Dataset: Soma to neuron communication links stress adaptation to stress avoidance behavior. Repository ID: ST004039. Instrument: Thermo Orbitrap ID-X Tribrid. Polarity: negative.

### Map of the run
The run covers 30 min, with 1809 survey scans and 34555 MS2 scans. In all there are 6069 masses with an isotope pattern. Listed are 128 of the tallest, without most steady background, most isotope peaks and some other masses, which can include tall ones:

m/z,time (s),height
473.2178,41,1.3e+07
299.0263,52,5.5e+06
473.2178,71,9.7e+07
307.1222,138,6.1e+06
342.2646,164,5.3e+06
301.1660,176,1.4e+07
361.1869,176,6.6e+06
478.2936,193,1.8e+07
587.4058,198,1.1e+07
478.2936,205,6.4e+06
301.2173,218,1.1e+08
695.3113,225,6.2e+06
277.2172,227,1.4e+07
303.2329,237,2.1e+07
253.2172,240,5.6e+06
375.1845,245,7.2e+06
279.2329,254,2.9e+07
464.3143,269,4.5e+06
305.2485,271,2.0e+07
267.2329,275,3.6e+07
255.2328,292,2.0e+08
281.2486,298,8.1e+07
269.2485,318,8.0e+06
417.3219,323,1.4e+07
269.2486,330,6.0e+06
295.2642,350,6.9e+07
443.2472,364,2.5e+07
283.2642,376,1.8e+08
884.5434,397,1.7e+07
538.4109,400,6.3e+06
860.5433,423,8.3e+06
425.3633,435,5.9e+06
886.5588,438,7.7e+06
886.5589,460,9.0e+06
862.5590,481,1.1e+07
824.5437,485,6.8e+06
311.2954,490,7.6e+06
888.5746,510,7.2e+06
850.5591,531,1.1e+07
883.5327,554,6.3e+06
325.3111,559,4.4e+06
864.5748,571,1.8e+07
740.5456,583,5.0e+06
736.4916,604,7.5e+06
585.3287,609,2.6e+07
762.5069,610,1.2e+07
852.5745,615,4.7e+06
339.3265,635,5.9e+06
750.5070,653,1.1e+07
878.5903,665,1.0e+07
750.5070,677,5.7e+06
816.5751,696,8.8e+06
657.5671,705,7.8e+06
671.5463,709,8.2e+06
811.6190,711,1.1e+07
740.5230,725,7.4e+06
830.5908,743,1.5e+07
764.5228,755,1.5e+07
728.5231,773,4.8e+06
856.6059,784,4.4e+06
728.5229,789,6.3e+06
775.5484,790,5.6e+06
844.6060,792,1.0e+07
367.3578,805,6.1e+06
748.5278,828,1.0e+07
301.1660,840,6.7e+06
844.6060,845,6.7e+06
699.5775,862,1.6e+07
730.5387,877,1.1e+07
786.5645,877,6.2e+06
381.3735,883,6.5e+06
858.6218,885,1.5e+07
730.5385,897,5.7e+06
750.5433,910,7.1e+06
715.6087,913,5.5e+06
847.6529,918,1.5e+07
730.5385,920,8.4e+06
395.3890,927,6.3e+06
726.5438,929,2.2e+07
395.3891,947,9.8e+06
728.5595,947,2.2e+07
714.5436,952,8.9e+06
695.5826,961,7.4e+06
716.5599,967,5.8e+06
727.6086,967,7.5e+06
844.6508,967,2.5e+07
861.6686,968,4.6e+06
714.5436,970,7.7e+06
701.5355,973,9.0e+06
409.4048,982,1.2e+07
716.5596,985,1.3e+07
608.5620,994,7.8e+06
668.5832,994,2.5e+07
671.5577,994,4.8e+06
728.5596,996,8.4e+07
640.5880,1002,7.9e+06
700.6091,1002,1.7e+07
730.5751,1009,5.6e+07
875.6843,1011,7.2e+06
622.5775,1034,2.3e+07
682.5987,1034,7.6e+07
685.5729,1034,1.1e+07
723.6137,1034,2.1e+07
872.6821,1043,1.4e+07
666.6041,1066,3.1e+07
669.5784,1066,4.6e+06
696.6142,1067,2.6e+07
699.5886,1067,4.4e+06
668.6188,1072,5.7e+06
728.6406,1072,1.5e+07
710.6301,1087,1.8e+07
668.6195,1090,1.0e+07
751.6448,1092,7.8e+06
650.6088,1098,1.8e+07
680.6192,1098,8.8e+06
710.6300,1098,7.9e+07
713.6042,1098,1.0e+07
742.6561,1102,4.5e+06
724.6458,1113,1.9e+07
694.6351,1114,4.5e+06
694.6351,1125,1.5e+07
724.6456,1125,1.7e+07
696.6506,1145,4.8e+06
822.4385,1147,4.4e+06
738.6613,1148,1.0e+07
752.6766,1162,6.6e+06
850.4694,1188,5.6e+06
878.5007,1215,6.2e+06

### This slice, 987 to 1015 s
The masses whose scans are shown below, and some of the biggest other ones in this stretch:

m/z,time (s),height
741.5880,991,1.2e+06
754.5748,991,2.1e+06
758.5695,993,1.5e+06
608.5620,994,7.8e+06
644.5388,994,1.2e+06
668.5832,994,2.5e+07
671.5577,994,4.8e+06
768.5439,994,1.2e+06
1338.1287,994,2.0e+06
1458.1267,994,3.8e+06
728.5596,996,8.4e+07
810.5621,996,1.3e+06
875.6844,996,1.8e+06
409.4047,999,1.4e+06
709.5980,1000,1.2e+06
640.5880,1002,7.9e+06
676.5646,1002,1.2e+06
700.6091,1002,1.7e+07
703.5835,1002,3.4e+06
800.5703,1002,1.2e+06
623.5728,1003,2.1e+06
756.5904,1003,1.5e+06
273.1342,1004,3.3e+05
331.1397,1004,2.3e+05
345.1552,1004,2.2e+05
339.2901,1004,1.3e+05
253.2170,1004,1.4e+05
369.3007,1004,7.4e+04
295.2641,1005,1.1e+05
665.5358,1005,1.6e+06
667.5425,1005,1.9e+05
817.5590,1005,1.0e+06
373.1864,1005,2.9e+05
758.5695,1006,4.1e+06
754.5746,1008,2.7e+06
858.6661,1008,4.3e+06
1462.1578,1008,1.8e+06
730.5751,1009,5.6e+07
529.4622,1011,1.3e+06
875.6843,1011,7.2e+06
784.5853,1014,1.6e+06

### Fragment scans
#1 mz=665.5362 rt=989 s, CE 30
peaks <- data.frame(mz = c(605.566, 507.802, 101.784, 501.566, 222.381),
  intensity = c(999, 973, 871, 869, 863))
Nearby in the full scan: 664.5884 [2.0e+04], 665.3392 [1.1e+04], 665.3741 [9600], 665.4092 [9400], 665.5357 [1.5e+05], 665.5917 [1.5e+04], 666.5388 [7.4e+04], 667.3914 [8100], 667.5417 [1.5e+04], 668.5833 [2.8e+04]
Reads as inorganic or metal-containing ion. A better scan would help confirm this. (p = 0.78)

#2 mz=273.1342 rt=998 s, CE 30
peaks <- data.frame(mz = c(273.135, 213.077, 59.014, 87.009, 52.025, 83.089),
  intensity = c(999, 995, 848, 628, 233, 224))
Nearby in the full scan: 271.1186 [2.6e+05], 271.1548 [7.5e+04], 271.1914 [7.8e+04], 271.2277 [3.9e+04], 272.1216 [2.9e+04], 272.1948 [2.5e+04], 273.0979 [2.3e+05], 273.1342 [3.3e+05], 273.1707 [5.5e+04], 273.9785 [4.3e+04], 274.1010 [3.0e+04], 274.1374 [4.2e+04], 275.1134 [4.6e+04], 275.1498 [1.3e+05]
Composition C13H21O6-; not identified further. (p = 0.91).
Assigned peaks:
273.135 = C13H21O6- (precursor)
213.077 = C10H13O5- (loss of C3H8O)
87.009 = C3H3O3- (loss of C10H18O3)
59.014 = C2H3O2-

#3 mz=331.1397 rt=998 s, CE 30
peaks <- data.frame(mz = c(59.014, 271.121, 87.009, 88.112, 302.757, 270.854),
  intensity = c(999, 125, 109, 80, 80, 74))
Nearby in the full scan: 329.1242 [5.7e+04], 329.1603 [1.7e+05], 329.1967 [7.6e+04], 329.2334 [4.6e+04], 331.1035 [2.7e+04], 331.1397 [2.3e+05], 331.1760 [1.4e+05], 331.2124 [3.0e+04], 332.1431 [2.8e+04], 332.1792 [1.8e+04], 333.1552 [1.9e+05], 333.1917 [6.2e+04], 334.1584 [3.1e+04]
Composition C15H23O8-; not identified further. (p = 0.99).
Assigned peaks:
87.009 = C3H3O3-
59.014 = C2H3O2-

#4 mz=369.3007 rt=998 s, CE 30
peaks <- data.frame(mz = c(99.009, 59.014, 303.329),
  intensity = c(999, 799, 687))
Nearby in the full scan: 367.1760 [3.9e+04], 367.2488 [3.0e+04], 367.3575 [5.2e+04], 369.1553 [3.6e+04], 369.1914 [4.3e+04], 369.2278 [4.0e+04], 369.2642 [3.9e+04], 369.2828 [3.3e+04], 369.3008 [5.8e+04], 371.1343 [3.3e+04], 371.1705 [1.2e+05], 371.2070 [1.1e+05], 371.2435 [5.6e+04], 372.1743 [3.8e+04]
Composition C22H41O4-; not identified further. (p = 0.91).
Ranked candidates for C22H42O4 [M-H]-:
4-octadecoxy-4-oxobutanoic acid, CCCCCCCCCCCCCCCCCCOC(=O)CCC(=O)O (0.26)
4-(16-methylheptadecoxy)-4-oxobutanoic acid, CC(C)CCCCCCCCCCCCCCCOC(=O)CCC(=O)O (0.15)
4-octadecan-9-yloxy-4-oxobutanoic acid, CCCCCCCCCC(CCCCCCCC)OC(=O)CCC(=O)O (0.09)
other (0.50)
Assigned peaks:
99.009 = C4H3O3-
59.014 = C2H3O2-

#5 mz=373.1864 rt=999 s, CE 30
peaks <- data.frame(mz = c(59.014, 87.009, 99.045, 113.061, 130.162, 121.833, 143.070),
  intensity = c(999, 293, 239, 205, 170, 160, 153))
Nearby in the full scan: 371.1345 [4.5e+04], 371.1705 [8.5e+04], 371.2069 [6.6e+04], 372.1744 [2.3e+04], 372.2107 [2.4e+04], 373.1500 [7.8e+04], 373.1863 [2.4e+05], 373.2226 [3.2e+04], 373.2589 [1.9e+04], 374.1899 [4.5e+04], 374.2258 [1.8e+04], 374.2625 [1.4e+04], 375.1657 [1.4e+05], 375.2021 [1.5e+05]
Composition C18H29O8-; not identified further. (p = 0.91).
Assigned peaks:
113.061 = C6H9O2-
99.045 = C5H7O2-
87.009 = C3H3O3-
59.014 = C2H3O2-

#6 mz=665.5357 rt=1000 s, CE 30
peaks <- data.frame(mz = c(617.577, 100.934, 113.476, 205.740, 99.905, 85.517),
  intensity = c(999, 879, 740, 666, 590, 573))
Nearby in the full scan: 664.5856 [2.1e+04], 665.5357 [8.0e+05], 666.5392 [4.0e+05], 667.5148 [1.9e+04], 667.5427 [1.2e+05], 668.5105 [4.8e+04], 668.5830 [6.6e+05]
Reads as inorganic or metal-containing ion. A better scan would help confirm this. (p = 0.78)

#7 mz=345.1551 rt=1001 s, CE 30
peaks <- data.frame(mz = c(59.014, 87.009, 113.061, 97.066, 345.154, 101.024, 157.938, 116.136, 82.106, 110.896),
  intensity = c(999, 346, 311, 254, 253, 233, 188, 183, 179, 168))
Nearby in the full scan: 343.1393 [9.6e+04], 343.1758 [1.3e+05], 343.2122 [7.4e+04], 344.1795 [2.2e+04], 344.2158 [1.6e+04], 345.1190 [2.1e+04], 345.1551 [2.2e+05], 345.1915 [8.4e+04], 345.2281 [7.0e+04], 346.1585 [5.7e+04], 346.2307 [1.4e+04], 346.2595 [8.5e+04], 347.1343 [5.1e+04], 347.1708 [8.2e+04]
Tentative composition C16H25O8-. (p = 0.72).
Assigned peaks:
345.154 = C16H25O8- (precursor)
113.061 = C6H9O2-
101.024 = C4H5O3-
97.066 = C6H9O-
87.009 = C3H3O3-
59.014 = C2H3O2-

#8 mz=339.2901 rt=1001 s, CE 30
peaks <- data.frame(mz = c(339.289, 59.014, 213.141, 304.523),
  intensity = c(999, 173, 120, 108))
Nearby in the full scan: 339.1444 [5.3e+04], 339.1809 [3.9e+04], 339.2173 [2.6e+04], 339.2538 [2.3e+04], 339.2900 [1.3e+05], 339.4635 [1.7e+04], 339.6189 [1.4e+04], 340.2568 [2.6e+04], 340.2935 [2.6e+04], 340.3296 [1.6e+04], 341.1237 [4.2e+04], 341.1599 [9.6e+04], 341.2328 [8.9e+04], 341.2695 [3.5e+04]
Tentative composition C21H39O3-. A better scan would help confirm this. The spectrum may be mixed.

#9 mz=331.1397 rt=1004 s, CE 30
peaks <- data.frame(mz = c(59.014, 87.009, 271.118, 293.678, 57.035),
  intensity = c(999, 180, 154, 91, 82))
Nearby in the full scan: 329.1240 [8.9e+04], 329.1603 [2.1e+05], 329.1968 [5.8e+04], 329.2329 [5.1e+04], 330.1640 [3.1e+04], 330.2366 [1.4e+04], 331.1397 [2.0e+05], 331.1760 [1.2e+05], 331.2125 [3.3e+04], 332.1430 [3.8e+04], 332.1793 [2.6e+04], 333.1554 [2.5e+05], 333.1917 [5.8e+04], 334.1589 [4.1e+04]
Composition C15H23O8-; not identified further. (p = 0.99).
Assigned peaks:
271.118 = C13H19O6- (loss of C2H4O2)
87.009 = C3H3O3-
59.014 = C2H3O2-
57.035 = C3H5O-

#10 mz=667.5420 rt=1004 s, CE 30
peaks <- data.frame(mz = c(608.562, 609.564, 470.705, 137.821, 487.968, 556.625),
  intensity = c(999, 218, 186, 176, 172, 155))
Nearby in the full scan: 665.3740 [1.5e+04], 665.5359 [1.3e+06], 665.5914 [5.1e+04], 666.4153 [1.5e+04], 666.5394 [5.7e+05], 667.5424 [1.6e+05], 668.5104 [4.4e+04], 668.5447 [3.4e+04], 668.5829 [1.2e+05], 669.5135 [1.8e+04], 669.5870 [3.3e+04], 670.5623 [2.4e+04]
Reads as inorganic or metal-containing ion. (p = 0.65)

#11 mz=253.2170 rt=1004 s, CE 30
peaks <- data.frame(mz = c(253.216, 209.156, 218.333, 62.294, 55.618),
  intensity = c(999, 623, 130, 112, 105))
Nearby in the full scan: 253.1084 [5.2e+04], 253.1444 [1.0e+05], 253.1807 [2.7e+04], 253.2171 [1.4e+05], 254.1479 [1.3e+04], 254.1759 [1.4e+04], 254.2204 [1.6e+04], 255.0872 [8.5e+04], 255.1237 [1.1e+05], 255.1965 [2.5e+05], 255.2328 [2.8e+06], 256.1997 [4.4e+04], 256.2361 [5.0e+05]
Likely formula C16H30O2 ([M-H]-, ion C16H29O2-). A better scan would help confirm this. (p = 0.77) The spectrum may be mixed.
Assigned peaks:
253.216 = C16H29O2- (precursor)
209.156 = C13H21O2- (loss of C3H8)

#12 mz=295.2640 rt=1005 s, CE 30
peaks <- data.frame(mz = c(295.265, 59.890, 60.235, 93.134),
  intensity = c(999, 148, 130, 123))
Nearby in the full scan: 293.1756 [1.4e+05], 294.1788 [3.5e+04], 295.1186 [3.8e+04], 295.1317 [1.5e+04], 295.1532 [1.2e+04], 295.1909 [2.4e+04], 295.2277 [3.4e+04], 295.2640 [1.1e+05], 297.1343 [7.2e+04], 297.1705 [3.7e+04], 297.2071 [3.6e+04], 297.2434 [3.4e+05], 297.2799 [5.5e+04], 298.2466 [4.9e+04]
Composition C19H35O2-; not identified further. May be an in-source fragment. The spectrum may be mixed.

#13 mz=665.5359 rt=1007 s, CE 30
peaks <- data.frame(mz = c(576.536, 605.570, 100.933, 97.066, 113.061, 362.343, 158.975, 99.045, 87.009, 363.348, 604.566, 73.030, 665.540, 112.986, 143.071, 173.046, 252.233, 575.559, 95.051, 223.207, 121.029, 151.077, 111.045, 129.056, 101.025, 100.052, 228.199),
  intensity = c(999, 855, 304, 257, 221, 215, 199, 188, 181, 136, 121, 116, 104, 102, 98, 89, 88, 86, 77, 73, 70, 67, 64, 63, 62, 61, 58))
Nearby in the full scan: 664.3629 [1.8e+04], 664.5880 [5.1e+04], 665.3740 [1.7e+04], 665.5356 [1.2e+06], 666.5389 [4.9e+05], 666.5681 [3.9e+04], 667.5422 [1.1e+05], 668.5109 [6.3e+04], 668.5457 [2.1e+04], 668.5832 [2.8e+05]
Reads as inorganic or metal-containing ion. A better scan would help confirm this. (p = 0.78)

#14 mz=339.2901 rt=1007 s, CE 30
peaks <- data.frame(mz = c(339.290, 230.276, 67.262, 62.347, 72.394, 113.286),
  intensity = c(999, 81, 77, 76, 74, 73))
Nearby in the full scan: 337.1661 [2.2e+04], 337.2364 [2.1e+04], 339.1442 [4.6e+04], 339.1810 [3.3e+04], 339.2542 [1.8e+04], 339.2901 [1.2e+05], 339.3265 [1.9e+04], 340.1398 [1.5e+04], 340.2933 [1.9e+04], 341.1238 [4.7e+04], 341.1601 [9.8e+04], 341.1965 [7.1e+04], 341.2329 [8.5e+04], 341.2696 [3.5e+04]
Tentative composition C21H39O3-. A better scan would help confirm this.

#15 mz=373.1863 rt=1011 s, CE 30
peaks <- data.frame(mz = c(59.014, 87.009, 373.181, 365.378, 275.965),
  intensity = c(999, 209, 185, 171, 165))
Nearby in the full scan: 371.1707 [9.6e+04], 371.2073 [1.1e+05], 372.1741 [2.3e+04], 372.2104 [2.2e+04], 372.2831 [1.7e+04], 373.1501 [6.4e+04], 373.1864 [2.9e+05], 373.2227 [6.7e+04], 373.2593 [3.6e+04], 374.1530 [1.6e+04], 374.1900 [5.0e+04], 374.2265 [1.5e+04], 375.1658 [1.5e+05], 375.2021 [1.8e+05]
Composition C18H29O8-; not identified further. (p = 0.92).
Assigned peaks:
87.009 = C3H3O3-
59.014 = C2H3O2-

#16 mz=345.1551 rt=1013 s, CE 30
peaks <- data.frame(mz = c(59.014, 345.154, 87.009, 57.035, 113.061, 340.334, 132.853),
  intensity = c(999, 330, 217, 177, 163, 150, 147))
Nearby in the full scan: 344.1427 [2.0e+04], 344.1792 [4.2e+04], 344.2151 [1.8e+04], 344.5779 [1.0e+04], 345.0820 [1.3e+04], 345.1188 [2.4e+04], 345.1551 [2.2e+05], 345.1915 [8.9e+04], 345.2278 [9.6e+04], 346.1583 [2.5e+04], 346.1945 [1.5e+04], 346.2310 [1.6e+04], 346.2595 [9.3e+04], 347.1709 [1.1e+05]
Composition C16H25O8-; not identified further. (p = 0.97).
Assigned peaks:
345.154 = C16H25O8- (precursor)
113.061 = C6H9O2-
87.009 = C3H3O3-
59.014 = C2H3O2-
57.035 = C3H5O-

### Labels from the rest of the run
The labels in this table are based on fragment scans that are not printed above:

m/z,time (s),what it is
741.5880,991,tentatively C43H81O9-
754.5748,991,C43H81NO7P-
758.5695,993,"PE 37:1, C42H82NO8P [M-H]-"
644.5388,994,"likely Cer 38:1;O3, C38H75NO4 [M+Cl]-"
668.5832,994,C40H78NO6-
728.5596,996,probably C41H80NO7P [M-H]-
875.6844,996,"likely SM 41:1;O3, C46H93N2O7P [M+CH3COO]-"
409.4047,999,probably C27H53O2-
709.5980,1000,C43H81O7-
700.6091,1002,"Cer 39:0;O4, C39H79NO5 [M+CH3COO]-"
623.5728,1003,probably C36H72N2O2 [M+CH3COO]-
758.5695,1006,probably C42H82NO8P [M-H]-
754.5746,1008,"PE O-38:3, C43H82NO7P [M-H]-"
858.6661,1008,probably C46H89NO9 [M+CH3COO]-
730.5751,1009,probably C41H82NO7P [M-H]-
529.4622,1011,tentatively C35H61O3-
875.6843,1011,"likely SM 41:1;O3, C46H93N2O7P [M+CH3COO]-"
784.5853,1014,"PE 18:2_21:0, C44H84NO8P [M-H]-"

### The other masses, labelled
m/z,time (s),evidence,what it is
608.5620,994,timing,probably [M-H]- of the molecule that gives 644.5388 (likely Cer 38:1;O3)
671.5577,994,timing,probably [M+NO3]- of the molecule that gives 644.5388 (likely Cer 38:1;O3)
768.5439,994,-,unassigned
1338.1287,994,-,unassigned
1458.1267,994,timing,probably [2M-H]- of the molecule that gives 728.5596 (C41H80NO7P)
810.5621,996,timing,probably [M-H+CH3COONa]- of the molecule that gives 728.5596 (C41H80NO7P)
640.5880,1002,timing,probably [M-H]- of the molecule that gives 700.6091 (Cer 39:0;O4)
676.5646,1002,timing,probably [M+Cl]- of the molecule that gives 700.6091 (Cer 39:0;O4)
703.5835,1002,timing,probably [M+NO3]- of the molecule that gives 700.6091 (Cer 39:0;O4)
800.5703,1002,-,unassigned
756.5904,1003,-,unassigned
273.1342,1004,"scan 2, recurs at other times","C13H21O6- (perhaps background, or a peak's tail)"
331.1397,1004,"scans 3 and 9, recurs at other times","C15H23O8- (perhaps background, or a peak's tail)"
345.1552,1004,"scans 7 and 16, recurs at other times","tentatively C16H25O8- (perhaps background, or a peak's tail)"
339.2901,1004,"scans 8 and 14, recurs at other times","tentatively C21H39O3- (the spectrum may be mixed) (perhaps background, or a peak's tail)"
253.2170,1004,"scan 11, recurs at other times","probably C16H30O2 [M-H]- (the spectrum may be mixed) (perhaps background, or a peak's tail)"
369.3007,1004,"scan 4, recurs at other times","C22H41O4- (perhaps background, or a peak's tail)"
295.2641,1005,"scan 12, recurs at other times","probably C19H35O2- (the spectrum may be mixed) (perhaps background, or a peak's tail)"
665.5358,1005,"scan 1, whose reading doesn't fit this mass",unassigned
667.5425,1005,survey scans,probably an isotope peak of 665.5358
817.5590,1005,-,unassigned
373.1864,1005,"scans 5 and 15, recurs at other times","C18H29O8- (perhaps background, or a peak's tail)"
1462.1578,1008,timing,probably [2M-H]- of the molecule that gives 730.5751 (C41H82NO7P)

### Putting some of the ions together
- At 994 s, 3 masses probably come from one molecule, likely Cer 38:1;O3 (C38H75NO4): 644.5388 [M+Cl]-, 608.5620 [M-H]- and 671.5577 [M+NO3]-.
- At 996 s, 3 masses probably come from one molecule, C41H80NO7P: 728.5596 [M-H]-, 810.5621 [M-H+CH3COONa]- and 1458.1267 [2M-H]-.
- At 1002 s, 4 masses probably come from one molecule, Cer 39:0;O4 (C39H79NO5): 700.6091 [M+CH3COO]-, 640.5880 [M-H]-, 676.5646 [M+Cl]- and 703.5835 [M+NO3]-.
- At 1009 s, 2 masses probably come from one molecule, C41H82NO7P: 730.5751 [M-H]- and 1462.1578 [2M-H]-.